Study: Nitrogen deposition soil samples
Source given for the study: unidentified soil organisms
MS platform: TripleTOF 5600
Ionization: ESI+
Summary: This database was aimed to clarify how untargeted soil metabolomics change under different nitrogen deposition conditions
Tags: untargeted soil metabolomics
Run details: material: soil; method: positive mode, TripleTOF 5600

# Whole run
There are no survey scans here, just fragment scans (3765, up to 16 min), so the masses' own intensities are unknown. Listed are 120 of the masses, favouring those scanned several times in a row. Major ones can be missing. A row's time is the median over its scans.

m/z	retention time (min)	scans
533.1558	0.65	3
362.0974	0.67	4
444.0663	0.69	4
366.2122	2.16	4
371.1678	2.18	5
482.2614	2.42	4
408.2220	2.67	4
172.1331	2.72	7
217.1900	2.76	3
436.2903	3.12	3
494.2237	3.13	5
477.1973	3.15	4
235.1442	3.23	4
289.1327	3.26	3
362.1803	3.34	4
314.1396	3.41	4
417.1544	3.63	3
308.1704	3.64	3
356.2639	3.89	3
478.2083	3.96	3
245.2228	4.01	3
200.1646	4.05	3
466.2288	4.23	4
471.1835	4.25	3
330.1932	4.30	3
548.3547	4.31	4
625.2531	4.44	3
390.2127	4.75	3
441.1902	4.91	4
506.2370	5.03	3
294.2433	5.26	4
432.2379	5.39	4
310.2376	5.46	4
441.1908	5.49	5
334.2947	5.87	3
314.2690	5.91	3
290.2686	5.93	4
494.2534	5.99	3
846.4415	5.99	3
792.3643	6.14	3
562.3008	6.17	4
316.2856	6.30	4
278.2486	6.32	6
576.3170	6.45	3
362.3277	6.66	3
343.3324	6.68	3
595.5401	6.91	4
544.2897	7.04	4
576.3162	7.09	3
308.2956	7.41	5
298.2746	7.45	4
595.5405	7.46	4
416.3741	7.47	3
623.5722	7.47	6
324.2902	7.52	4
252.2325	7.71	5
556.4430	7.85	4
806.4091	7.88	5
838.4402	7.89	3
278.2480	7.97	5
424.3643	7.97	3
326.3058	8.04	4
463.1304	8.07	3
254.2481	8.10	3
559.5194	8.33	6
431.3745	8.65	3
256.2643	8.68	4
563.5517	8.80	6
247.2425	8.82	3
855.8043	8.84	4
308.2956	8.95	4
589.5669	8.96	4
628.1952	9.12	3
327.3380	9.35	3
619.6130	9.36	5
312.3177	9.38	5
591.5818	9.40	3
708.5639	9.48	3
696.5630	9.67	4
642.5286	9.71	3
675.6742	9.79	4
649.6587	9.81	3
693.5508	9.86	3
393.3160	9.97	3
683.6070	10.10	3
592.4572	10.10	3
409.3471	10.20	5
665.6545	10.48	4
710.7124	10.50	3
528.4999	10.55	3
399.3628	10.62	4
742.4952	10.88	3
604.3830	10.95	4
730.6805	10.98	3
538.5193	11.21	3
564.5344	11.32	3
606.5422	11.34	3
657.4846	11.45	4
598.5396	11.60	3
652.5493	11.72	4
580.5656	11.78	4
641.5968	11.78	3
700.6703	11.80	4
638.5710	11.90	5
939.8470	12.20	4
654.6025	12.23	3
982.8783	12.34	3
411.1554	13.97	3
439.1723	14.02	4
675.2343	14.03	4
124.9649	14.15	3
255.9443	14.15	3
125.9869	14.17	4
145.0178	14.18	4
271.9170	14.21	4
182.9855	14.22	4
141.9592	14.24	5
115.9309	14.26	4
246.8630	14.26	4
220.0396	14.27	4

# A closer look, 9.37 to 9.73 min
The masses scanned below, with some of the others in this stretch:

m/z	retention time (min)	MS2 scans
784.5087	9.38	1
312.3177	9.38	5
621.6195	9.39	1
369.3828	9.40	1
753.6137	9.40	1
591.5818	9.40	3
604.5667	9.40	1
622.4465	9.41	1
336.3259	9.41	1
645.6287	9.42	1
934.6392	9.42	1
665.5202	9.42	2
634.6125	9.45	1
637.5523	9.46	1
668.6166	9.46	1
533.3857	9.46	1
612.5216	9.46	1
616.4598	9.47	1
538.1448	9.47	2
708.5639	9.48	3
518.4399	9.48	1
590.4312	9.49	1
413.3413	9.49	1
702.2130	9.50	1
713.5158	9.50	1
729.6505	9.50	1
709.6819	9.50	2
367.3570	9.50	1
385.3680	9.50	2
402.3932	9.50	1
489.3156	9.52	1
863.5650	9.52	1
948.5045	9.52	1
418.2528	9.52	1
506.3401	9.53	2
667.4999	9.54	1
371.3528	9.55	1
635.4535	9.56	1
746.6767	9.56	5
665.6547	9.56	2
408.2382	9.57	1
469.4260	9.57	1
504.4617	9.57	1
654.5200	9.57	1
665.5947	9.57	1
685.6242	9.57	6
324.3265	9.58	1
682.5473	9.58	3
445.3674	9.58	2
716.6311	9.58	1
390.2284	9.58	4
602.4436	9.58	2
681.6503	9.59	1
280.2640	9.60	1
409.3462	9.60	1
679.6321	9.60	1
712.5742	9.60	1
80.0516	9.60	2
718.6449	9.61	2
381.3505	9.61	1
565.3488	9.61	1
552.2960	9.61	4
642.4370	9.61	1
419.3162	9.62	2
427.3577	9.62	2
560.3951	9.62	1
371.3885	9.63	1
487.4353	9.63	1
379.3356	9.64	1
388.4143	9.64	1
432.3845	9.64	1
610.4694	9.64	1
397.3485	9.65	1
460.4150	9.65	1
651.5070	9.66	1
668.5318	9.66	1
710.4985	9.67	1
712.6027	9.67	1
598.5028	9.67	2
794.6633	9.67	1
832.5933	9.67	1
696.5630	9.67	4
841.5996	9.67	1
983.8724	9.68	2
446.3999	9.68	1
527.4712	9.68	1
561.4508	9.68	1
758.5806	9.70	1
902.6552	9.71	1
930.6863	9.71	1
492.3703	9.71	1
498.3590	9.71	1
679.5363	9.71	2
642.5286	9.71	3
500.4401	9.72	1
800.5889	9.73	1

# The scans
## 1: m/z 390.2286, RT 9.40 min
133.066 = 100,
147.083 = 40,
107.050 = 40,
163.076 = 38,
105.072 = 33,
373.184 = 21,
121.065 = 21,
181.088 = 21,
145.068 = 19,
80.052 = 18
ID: Composition C22H32NO5+; not identified further. Confidence 0.99.
Peaks:
- 181.088 C10H13O3+
- 163.076 C10H11O2+
- 133.066 C9H9O+
- 121.065 C8H9O+
- 107.050 C7H7O+

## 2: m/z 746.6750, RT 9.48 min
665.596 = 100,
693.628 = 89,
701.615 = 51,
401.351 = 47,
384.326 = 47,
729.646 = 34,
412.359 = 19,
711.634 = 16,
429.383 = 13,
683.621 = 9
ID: Best ion formula, uncertain: C46H88N3O4+. Another ion of the same compound would help confirm this. Confidence 0.66.
Peaks:
- 729.646 C46H85N2O4+ (loss of NH3)
- 711.634 C46H83N2O3+ (loss of H2O + NH3)
- 701.615 C44H81N2O4+ (loss of C2H7N)
- 693.628 C46H81N2O2+ (loss of 2 H2O + NH3)
- 665.596 C44H77N2O2+
- 429.383 C28H49N2O+
- 401.351 C26H45N2O+

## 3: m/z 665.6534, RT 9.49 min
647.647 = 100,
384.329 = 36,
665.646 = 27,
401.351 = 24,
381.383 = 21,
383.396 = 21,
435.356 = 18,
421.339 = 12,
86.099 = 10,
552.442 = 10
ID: C42H85N2O3+; most likely C42H84N2O3 as [M+H]+. No structure assigned. Confidence 0.75. Likely class: Fatty Acyls. This scan alone may not settle the call.
Peaks:
- 647.647 C42H83N2O2+ (loss of H2O)
- 381.383 C24H49N2O+
Chance of each structure for C42H84N2O3 [M+H]+:
- CCCCCCCCCCCCCCCCCC(=O)NCCCCCCNC(=O)CCCCCCCCCCC(O)CCCCCC (in silico) (6%)
- CCCCCCCCCCCCCCCCCC(=O)NCCCCCCNC(=O)CC(O)CCCCCCCCCCCCCCC (in silico) (4%)
- none of these (90%)

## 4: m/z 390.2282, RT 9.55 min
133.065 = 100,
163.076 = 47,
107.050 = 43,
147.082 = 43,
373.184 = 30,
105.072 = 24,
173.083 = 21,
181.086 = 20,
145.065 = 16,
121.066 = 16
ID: Composition C22H32NO5+; not identified further. Confidence 0.99.
Peaks:
- 181.086 C10H13O3+
- 163.076 C10H11O2+
- 145.065 C10H9O+
- 133.065 C9H9O+
- 121.066 C8H9O+
- 107.050 C7H7O+
- 105.072 C8H9+

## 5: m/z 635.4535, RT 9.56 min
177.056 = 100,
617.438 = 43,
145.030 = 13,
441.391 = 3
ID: [M+H]+ of C37H62O8; a weak lead is COc1cc(C=CC(=O)OCCCCCCCCCCCCCCCCCCCCCCCC(=O)OCC(O)CO)ccc1O or something close to it. Confidence 0.51. Likely class: Cinnamic acids and derivatives.
Peaks:
- 617.438 C37H61O7+ (loss of H2O)
- 177.056 C10H9O3+
- 145.030 C9H5O2+
Chance of each structure for C37H62O8 [M+H]+:
- COc1cc(C=CC(=O)OCCCCCCCCCCCCCCCCCCCCCCCC(=O)OCC(O)CO)ccc1O (36%)
- COc1cc(C=CC(=O)OCC(O)COC(=O)CCCCCCCCCCCCCCCCCCCCCCCO)ccc1O (in silico) (4%)
- none of these (60%)

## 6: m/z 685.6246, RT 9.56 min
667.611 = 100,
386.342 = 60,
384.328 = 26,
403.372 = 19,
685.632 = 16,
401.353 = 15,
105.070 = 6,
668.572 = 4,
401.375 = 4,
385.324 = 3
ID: C44H81N2O3+; most likely C44H80N2O3 as [M+H]+. No structure assigned. Confidence 0.84. Likely class: Fatty Acyls.
Peaks:
- 685.632 C44H81N2O3+ precursor
- 667.611 C44H79N2O2+ (loss of H2O)
- 403.372 C26H47N2O+
- 401.353 C26H45N2O+
- 386.342 C26H44NO+
- 384.328 C26H42NO+
- 105.070 C8H9+
Chance of each structure for C44H80N2O3 [M+H]+:
- CCCCCCCCCCCCCCCCCC(=O)NCc1cccc(CNC(=O)CCCCCCCCCCC(O)CCCCCC)c1 (21%)
- CCCCCCCCCCCCCCCCCC(=O)NCc1cccc(CNC(=O)CCCCCCCCCCCCCCCCCO)c1 (in silico) (14%)
- none of these (65%)

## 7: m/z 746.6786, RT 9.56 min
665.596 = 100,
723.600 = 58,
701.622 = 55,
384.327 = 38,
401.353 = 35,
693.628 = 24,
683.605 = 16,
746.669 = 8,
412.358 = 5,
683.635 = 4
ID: Best ion formula, uncertain: C46H88N3O4+. Another ion of the same compound would help confirm this. Confidence 0.67.
Peaks:
- 701.622 C44H81N2O4+ (loss of C2H7N)
- 693.628 C46H81N2O2+ (loss of 2 H2O + NH3)
- 683.605 C44H79N2O3+
- 665.596 C44H77N2O2+
- 412.358 C23H46N3O3+
- 401.353 C26H45N2O+
- 384.327 C26H42NO+

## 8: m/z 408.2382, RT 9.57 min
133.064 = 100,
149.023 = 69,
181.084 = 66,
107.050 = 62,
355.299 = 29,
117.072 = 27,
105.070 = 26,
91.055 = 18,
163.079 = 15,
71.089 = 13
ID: C22H34NO6+; most likely C22H30O6 as [M+NH4]+. No structure assigned. Confidence 0.96.
Peaks:
- 149.023 C8H5O3+
- 133.064 C9H9O+
- 107.050 C7H7O+
- 105.070 C8H9+
- 91.055 C7H7+

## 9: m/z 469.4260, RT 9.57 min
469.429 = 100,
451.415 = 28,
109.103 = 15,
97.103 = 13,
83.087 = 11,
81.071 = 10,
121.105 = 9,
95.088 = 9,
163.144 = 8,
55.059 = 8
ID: Likely the lipid MG 26:1 (C29H56O4, [M+H]+). This scan alone may not settle the call. Confidence 0.85.
Peaks:
- 469.429 C29H57O4+ precursor
- 451.415 C29H55O3+ (loss of H2O)
- 109.103 C8H13+
- 97.103 C7H13+
- 83.087 C6H11+
- 81.071 C6H9+

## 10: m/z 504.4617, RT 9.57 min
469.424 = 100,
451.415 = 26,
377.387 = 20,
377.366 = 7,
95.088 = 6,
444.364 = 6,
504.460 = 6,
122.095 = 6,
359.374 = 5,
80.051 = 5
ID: Best ion formula, uncertain: C29H62NO5+. Another ion of the same compound would help confirm this. Confidence 0.62.
Peaks:
- 504.460 C29H62NO5+ precursor
- 469.424 C29H57O4+ (loss of H2O + NH3)
- 451.415 C29H55O3+ (loss of 2 H2O + NH3)

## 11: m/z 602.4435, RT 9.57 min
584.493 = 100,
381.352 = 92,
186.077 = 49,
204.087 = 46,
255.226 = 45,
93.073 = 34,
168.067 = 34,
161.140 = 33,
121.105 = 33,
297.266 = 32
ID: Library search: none. No confident formula. Low-mass fragments fit 161.140 C6H17N4O+.

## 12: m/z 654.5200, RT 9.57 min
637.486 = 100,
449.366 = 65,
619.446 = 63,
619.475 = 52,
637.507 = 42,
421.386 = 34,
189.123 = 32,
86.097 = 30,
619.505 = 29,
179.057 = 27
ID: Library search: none. No confident formula. Low-mass fragments fit 86.097 C5H12N+. Commonly read as 86.097 (leucine or isoleucine immonium), though other structures fit.

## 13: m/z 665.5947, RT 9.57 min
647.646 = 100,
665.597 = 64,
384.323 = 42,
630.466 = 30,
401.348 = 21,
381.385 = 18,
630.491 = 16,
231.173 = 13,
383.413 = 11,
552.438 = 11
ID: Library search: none. No confident formula.

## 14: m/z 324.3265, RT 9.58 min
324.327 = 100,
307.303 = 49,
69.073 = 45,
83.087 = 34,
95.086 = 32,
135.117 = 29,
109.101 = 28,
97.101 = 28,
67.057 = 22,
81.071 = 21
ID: Likely the lipid FA 21:1 amide (C21H41NO, [M+H]+). Confidence 0.74.
Peaks:
- 324.327 C21H42NO+ precursor
- 307.303 C21H39O+ (loss of NH3)
- 135.117 C10H15+
- 109.101 C8H13+
- 97.101 C7H13+
- 95.086 C7H11+
- 81.071 C6H9+

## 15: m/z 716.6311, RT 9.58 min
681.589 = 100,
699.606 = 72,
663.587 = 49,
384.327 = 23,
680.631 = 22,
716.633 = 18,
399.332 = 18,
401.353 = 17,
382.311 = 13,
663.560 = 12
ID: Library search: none. Tentative formulas, best first: C44H82N3O4+ 0.28. Losses from the precursor: NH3 to 699.606.

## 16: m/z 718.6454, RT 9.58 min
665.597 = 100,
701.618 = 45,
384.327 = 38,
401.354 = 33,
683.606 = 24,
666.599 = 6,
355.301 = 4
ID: C44H84N3O4+; most likely C44H80N2O4 as [M+NH4]+. No structure assigned. Confidence 0.72.
Peaks:
- 701.618 C44H81N2O4+ (loss of NH3)
- 683.606 C44H79N2O3+ (loss of H2O + NH3)
- 665.597 C44H77N2O2+ (loss of 2 H2O + NH3)
- 401.354 C26H45N2O+
- 384.327 C26H42NO+
- 355.301 C25H39O+

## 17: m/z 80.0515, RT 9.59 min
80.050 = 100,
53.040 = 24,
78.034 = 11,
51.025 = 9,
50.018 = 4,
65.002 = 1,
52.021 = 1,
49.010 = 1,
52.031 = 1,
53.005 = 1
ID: Composition C5H6N+; not identified further.

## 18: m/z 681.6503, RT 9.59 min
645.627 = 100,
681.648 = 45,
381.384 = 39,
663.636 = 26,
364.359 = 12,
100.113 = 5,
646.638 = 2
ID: C42H85N2O4+; most likely C42H84N2O4 as [M+H]+. No structure assigned. Confidence 0.98. Likely class: Fatty Acyls.
Peaks:
- 681.648 C42H85N2O4+ precursor
- 663.636 C42H83N2O3+ (loss of H2O)
- 645.627 C42H81N2O2+ (loss of 2 H2O)
- 381.384 C24H49N2O+
- 364.359 C24H46NO+
- 100.113 C6H14N+
Chance of each structure for C42H84N2O4 [M+H]+:
- CCCCCCC(O)CCCCCCCCCCC(=O)NCCCCCCNC(=O)CCCCCCCCCCC(O)CCCCCC (46%)
- CCCCCCCCC(O)CCCCCCCCC(=O)NCCCCCCNC(=O)CCCCCCCCC(O)CCCCCCCC (5%)
- none of these (49%)

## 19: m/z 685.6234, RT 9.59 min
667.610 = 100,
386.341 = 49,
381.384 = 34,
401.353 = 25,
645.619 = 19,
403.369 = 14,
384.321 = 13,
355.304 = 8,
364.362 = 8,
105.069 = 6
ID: C44H81N2O3+; most likely C44H80N2O3 as [M+H]+. No structure assigned. Confidence 0.85. Likely class: Fatty Acyls.
Peaks:
- 667.610 C44H79N2O2+ (loss of H2O)
- 645.619 C43H81O3+ (loss of CN2)
- 403.369 C26H47N2O+
- 401.353 C26H45N2O+
- 386.341 C26H44NO+
- 381.384 C24H49N2O+
- 355.304 C25H39O+
- 105.069 C8H9+
Chance of each structure for C44H80N2O3 [M+H]+:
- CCCCCCCCCCCCCCCCCC(=O)NCc1cccc(CNC(=O)CCCCCCCCCCC(O)CCCCCC)c1 (16%)
- CCCCCCCCCCCCCCCCCC(=O)NCc1cccc(CNC(=O)CCCCCCCCCCCCCCCCCO)c1 (in silico) (3%)
- none of these (81%)

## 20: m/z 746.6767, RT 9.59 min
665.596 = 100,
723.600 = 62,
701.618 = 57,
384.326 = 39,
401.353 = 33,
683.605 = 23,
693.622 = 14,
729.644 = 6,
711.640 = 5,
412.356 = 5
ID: Best ion formula, uncertain: C46H88N3O4+. Another ion of the same compound would help confirm this. Confidence 0.52.
Peaks:
- 711.640 C46H83N2O3+ (loss of H2O + NH3)
- 701.618 C44H81N2O4+ (loss of C2H7N)
- 683.605 C44H79N2O3+
- 665.596 C44H77N2O2+
- 412.356 C23H46N3O3+
- 401.353 C26H45N2O+

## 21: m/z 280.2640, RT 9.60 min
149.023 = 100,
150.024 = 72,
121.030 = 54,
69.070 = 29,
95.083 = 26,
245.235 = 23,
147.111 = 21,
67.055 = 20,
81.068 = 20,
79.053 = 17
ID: Composition C18H34NO+; not identified further. This scan alone may not settle the call. Some main peaks are unassigned, so the spectrum may be mixed.

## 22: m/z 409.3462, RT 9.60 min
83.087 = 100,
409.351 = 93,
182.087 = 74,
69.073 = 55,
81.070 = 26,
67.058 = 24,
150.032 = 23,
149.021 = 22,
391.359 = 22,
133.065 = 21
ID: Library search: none. No confident formula. Low-mass fragments fit 83.087 C6H11+, 81.070 C6H9+.

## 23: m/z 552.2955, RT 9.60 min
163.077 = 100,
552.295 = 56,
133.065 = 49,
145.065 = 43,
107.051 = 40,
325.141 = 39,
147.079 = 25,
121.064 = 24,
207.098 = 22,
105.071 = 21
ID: Best ion formula, uncertain: C32H42NO7+. This scan alone may not settle the call. Confidence 0.79.
Peaks:
- 552.295 C32H42NO7+ precursor
- 163.077 C10H11O2+
- 145.065 C10H9O+
- 133.065 C9H9O+
- 121.064 C8H9O+
- 107.051 C7H7O+
- 105.071 C8H9+

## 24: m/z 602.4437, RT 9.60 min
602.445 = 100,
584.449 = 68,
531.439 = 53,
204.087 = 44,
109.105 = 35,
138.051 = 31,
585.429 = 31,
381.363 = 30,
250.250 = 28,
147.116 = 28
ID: Best ion formula, uncertain: C36H60NO6+.

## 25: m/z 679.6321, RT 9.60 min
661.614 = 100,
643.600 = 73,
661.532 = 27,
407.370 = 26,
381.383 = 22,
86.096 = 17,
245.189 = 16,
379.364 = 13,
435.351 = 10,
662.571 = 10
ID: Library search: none. No confident formula. Low-mass fragments fit 86.096 C5H12N+. Commonly read as 86.096 (leucine or isoleucine immonium), though other structures fit.

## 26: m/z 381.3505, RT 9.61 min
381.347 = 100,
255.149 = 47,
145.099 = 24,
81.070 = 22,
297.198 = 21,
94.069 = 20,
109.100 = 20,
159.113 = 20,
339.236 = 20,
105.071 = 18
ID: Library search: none. No confident formula.

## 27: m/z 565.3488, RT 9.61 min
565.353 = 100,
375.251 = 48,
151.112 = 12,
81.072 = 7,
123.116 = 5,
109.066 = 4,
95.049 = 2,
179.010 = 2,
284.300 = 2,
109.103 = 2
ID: C33H50NaO6+; most likely C33H50O6 as [M+Na]+. No structure assigned. Another ion of the same compound would help confirm this. Confidence 0.83.
Peaks:
- 565.353 C33H50NaO6+ precursor
- 151.112 C10H15O+
- 123.116 C9H15+
- 109.066 C7H9O+

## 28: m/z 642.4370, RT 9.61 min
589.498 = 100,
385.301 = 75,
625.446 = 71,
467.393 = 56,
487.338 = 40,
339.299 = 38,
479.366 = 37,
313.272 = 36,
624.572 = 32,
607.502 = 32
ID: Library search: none. No confident formula.

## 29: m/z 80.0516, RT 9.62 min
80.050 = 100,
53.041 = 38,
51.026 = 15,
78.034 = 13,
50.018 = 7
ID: Composition C5H6N+; not identified further.

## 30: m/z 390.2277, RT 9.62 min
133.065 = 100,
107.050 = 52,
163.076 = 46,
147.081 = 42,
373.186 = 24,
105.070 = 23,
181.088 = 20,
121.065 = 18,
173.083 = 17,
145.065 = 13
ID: Composition C22H32NO5+; not identified further. Confidence 0.99.
Peaks:
- 181.088 C10H13O3+
- 173.083 C8H13O4+
- 163.076 C10H11O2+
- 147.081 C10H11O+
- 145.065 C10H9O+
- 133.065 C9H9O+
- 121.065 C8H9O+
- 107.050 C7H7O+
- 105.070 C8H9+

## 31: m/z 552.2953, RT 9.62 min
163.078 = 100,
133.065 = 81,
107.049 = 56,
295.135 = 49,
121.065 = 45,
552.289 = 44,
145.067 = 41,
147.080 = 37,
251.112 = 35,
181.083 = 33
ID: Best ion formula, uncertain: C32H42NO7+. Confidence 0.80.
Peaks:
- 295.135 C19H19O3+
- 251.112 C10H19O7+
- 147.080 C10H11O+
- 133.065 C9H9O+
- 121.065 C8H9O+
- 107.049 C7H7O+

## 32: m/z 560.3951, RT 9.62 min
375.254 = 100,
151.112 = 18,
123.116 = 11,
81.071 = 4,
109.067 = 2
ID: Elutes with scan 27, and together they fit one molecule, C33H50O6, as [M+Na]+ there and [M+NH4]+ here. [M+NH4]+ of TG 30:6, C33H50O6 (rule-based lipid annotation).
Peaks:
- 375.254 C23H35O4+
- 151.112 C10H15O+
- 123.116 C9H15+

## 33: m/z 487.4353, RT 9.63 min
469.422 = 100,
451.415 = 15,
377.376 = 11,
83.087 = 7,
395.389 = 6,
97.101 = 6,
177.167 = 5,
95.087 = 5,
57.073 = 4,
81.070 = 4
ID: Likely the lipid MG 26:0;O (C29H58O5, [M+H]+). Confidence 0.81.
Peaks:
- 469.422 C29H57O4+ (loss of H2O)
- 451.415 C29H55O3+ (loss of 2 H2O)
- 395.389 C26H51O2+ (loss of C3H8O3)
- 377.376 C26H49O+
- 97.101 C7H13+
- 95.087 C7H11+
- 83.087 C6H11+
- 81.070 C6H9+

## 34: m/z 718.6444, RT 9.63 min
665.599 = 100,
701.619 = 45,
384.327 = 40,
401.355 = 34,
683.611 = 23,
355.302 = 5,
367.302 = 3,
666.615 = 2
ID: C44H84N3O4+; most likely C44H80N2O4 as [M+NH4]+. No structure assigned. Confidence 0.72.
Peaks:
- 701.619 C44H81N2O4+ (loss of NH3)
- 683.611 C44H79N2O3+ (loss of H2O + NH3)
- 665.599 C44H77N2O2+ (loss of 2 H2O + NH3)
- 401.355 C26H45N2O+
- 384.327 C26H42NO+
- 355.302 C25H39O+

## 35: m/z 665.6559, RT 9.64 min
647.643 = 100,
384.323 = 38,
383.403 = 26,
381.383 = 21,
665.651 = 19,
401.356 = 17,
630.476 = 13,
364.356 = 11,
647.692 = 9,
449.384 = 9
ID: C42H85N2O3+; most likely C42H84N2O3 as [M+H]+. No structure assigned. Confidence 0.92. Likely class: Fatty Acyls. This scan alone may not settle the call.
Peaks:
- 665.651 C42H85N2O3+ precursor
- 647.643 C42H83N2O2+ (loss of H2O)
- 383.403 C24H51N2O+
- 381.383 C24H49N2O+
- 364.356 C24H46NO+
Chance of each structure for C42H84N2O3 [M+H]+:
- CCCCCCCCCCCCCCCCCC(=O)NCCCCCCNC(=O)CCCCCCCCCCC(O)CCCCCC (in silico) (15%)
- CCCCCCCCCCCCCCCCCC(=O)NCCCCCCNC(=O)CC(O)CCCCCCCCCCCCCCC (in silico) (3%)
- none of these (82%)

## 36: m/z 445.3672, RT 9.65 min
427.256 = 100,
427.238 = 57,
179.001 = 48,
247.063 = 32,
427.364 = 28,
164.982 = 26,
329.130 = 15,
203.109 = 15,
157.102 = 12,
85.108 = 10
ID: Best ion formula, uncertain: C29H49O3+. This scan alone may not settle the call. Some main peaks are unassigned, so the spectrum may be mixed.

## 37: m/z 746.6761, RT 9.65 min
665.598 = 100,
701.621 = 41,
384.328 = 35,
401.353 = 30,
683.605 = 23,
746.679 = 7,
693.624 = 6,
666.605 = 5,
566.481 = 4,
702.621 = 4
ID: Best ion formula, uncertain: C46H88N3O4+. Another ion of the same compound would help confirm this. Confidence 0.51.
Peaks:
- 746.679 C46H88N3O4+ precursor
- 701.621 C44H81N2O4+ (loss of C2H7N)
- 693.624 C46H81N2O2+ (loss of 2 H2O + NH3)
- 683.605 C44H79N2O3+
- 665.598 C44H77N2O2+
- 401.353 C26H45N2O+
- 384.328 C26H42NO+

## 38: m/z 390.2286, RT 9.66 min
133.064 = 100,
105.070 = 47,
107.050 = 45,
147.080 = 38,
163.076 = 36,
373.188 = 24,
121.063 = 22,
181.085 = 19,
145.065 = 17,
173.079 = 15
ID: Composition C22H32NO5+; not identified further. Confidence 0.99.
Peaks:
- 181.085 C10H13O3+
- 163.076 C10H11O2+
- 147.080 C10H11O+
- 145.065 C10H9O+
- 133.064 C9H9O+
- 107.050 C7H7O+
- 105.070 C8H9+

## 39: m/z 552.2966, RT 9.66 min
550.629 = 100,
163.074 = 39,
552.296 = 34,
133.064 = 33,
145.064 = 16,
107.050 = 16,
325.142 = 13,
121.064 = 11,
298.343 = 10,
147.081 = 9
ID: Best ion formula, uncertain: C32H42NO7+. This scan alone may not settle the call. Confidence 0.79.
Peaks:
- 552.296 C32H42NO7+ precursor
- 325.142 C20H21O4+
- 163.074 C10H11O2+
- 147.081 C10H11O+
- 145.064 C10H9O+
- 133.064 C9H9O+
- 121.064 C8H9O+
- 107.050 C7H7O+

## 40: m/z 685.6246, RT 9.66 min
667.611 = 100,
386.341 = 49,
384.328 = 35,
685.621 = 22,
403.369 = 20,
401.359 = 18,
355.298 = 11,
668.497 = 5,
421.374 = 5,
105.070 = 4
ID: C44H81N2O3+; most likely C44H80N2O3 as [M+H]+. No structure assigned. Confidence 0.87. Likely class: Fatty Acyls.
Peaks:
- 685.621 C44H81N2O3+ precursor
- 667.611 C44H79N2O2+ (loss of H2O)
- 403.369 C26H47N2O+
- 386.341 C26H44NO+
- 384.328 C26H42NO+
Chance of each structure for C44H80N2O3 [M+H]+:
- CCCCCCCCCCCCCCCCCC(=O)NCc1cccc(CNC(=O)CCCCCCCCCCC(O)CCCCCC)c1 (16%)
- CCCCCCCCCCCCCCCCCC(=O)NCc1cccc(CNC(=O)CCCCCCCCCCCCCCCCCO)c1 (in silico) (3%)
- none of these (81%)

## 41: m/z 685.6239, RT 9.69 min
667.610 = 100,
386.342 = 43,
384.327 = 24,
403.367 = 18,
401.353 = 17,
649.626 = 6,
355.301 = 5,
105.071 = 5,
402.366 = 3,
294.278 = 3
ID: C44H81N2O3+; most likely C44H80N2O3 as [M+H]+. No structure assigned. Confidence 0.87. Likely class: Fatty Acyls.
Peaks:
- 667.610 C44H79N2O2+ (loss of H2O)
- 403.367 C26H47N2O+
- 401.353 C26H45N2O+
- 386.342 C26H44NO+
- 384.327 C26H42NO+
- 355.301 C25H39O+
- 105.071 C8H9+
Chance of each structure for C44H80N2O3 [M+H]+:
- CCCCCCCCCCCCCCCCCC(=O)NCc1cccc(CNC(=O)CCCCCCCCCCC(O)CCCCCC)c1 (16%)
- CCCCCCCCCCCCCCCCCC(=O)NCc1cccc(CNC(=O)CCCCCCCCCCCCCCCCCO)c1 (in silico) (3%)
- none of these (81%)

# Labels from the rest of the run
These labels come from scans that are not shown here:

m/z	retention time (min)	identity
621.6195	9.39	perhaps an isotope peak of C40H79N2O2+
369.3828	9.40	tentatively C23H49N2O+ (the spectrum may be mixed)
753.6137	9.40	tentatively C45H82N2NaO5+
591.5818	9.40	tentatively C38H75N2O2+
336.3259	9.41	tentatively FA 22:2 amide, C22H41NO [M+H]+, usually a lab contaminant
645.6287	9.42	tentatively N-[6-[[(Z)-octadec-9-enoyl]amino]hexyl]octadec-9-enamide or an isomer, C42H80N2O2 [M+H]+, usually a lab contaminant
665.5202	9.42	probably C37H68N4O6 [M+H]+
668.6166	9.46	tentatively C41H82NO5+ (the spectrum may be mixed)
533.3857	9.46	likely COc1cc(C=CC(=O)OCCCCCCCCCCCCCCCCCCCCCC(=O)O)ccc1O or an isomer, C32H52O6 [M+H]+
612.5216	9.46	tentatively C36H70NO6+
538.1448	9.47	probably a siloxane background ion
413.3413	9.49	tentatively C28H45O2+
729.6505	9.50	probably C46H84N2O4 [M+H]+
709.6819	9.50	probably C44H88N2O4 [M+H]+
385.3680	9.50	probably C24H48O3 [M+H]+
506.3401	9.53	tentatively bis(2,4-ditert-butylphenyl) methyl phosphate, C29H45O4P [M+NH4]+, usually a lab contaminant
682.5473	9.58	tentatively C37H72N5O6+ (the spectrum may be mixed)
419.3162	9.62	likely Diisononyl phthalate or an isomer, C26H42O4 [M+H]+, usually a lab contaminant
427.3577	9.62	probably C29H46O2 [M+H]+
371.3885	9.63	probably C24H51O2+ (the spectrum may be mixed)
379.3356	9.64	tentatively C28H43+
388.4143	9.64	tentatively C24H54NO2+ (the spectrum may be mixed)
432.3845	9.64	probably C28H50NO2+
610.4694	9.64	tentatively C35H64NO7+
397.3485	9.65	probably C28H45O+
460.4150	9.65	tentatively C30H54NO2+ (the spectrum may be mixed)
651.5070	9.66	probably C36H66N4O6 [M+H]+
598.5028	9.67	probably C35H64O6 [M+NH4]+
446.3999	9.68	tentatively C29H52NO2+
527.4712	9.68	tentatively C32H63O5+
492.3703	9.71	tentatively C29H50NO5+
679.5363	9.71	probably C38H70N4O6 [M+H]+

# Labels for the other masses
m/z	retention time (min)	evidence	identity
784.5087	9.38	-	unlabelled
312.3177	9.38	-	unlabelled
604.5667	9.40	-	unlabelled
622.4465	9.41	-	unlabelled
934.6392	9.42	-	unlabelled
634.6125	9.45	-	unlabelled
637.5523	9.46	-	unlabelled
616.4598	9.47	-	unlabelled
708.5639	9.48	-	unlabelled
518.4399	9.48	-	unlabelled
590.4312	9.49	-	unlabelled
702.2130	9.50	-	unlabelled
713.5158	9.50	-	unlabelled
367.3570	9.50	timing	probably [M+H-H2O]+ of the molecule that gives 385.3680 (C24H48O3)
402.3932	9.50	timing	probably [M+NH4]+ of the molecule that gives 385.3680 (C24H48O3)
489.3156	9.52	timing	probably [M+H]+ of the molecule that gives 506.3401 (tentatively bis(2,4-ditert-butylphenyl) methyl phosphate), usually a lab contaminant
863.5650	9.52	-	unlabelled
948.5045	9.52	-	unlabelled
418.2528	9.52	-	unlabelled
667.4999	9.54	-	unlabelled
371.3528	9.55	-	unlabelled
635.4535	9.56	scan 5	tentatively COc1cc(C=CC(=O)OCCCCCCCCCCCCCCCCCCCCCCCC(=O)OCC(O)CO)ccc1O or an isomer, C37H62O8 [M+H]+
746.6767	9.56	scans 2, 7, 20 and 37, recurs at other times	tentatively C46H88N3O4+ (perhaps background, or a peak's tail)
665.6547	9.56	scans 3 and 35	probably C42H84N2O3 [M+H]+
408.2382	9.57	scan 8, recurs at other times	probably C22H30O6 [M+NH4]+ (perhaps background, or a peak's tail)
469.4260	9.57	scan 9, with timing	likely MG 26:1, C29H56O4 [M+H]+, though it may just be [M+H-H2O]+ of the molecule that gives 487.4353 (likely MG 26:0;O)
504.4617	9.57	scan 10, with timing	probably [M+NH4]+ of the molecule that gives 487.4353 (likely MG 26:0;O)
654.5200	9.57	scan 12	unlabelled
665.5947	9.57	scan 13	unlabelled
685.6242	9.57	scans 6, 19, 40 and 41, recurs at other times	probably C44H80N2O3 [M+H]+ (perhaps background, or a peak's tail)
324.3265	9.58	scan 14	likely FA 21:1 amide, C21H41NO [M+H]+
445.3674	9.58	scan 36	tentatively C29H49O3+ (the spectrum may be mixed)
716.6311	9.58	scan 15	unlabelled
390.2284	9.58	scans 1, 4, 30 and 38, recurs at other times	C22H32NO5+ (perhaps background, or a peak's tail)
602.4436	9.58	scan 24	tentatively C36H60NO6+
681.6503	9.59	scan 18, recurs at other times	probably C42H84N2O4 [M+H]+ (perhaps background, or a peak's tail)
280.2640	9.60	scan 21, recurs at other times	probably C18H34NO+ (the spectrum may be mixed) (perhaps background, or a peak's tail)
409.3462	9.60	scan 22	unlabelled
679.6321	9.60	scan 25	unlabelled
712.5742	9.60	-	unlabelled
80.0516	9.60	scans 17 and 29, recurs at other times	probably C5H6N+ (perhaps background, or a peak's tail)
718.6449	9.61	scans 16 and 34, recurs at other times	probably C44H80N2O4 [M+NH4]+ (perhaps background, or a peak's tail)
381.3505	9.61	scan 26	unlabelled
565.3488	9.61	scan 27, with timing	probably [M+Na]+ of the molecule that gives 560.3951 (TG 30:6)
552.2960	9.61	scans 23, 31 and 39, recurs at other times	tentatively C32H42NO7+ (perhaps background, or a peak's tail)
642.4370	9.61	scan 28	unlabelled
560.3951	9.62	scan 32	TG 30:6, C33H50O6 [M+NH4]+
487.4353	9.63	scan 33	likely MG 26:0;O, C29H58O5 [M+H]+
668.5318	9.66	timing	probably [M+NH4]+ of the molecule that gives 651.5070 (C36H66N4O6)
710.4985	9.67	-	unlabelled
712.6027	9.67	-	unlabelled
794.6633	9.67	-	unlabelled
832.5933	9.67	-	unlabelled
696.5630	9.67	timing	probably [M+NH4]+ of the molecule that gives 679.5363 (C38H70N4O6)
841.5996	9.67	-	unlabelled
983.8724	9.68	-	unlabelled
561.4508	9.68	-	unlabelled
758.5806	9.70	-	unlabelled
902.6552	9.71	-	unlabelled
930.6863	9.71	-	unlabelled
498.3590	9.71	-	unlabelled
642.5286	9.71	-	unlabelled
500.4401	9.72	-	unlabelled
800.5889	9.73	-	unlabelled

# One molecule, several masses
- At 9.50 min, 3 masses probably come from one molecule, C24H48O3: 385.3680 [M+H]+, 402.3932 [M+NH4]+ and 367.3570 [M+H-H2O]+.
- At 9.53 min, 2 masses probably come from one molecule, tentatively bis(2,4-ditert-butylphenyl) methyl phosphate (C29H45O4P), usually a lab contaminant: 506.3401 [M+NH4]+ and 489.3156 [M+H]+.
- At 9.62 min, 2 masses probably come from one molecule, TG 30:6 (C33H50O6): 560.3951 [M+NH4]+ and 565.3488 [M+Na]+.
- At 9.63 min, 2 masses probably come from one molecule, likely MG 26:0;O (C29H58O5): 487.4353 [M+H]+ and 504.4617 [M+NH4]+.
- At 9.66 min, 2 masses probably come from one molecule, C36H66N4O6: 651.5070 [M+H]+ and 668.5318 [M+NH4]+.
- At 9.71 min, 2 masses probably come from one molecule, C38H70N4O6: 679.5363 [M+H]+ and 696.5630 [M+NH4]+.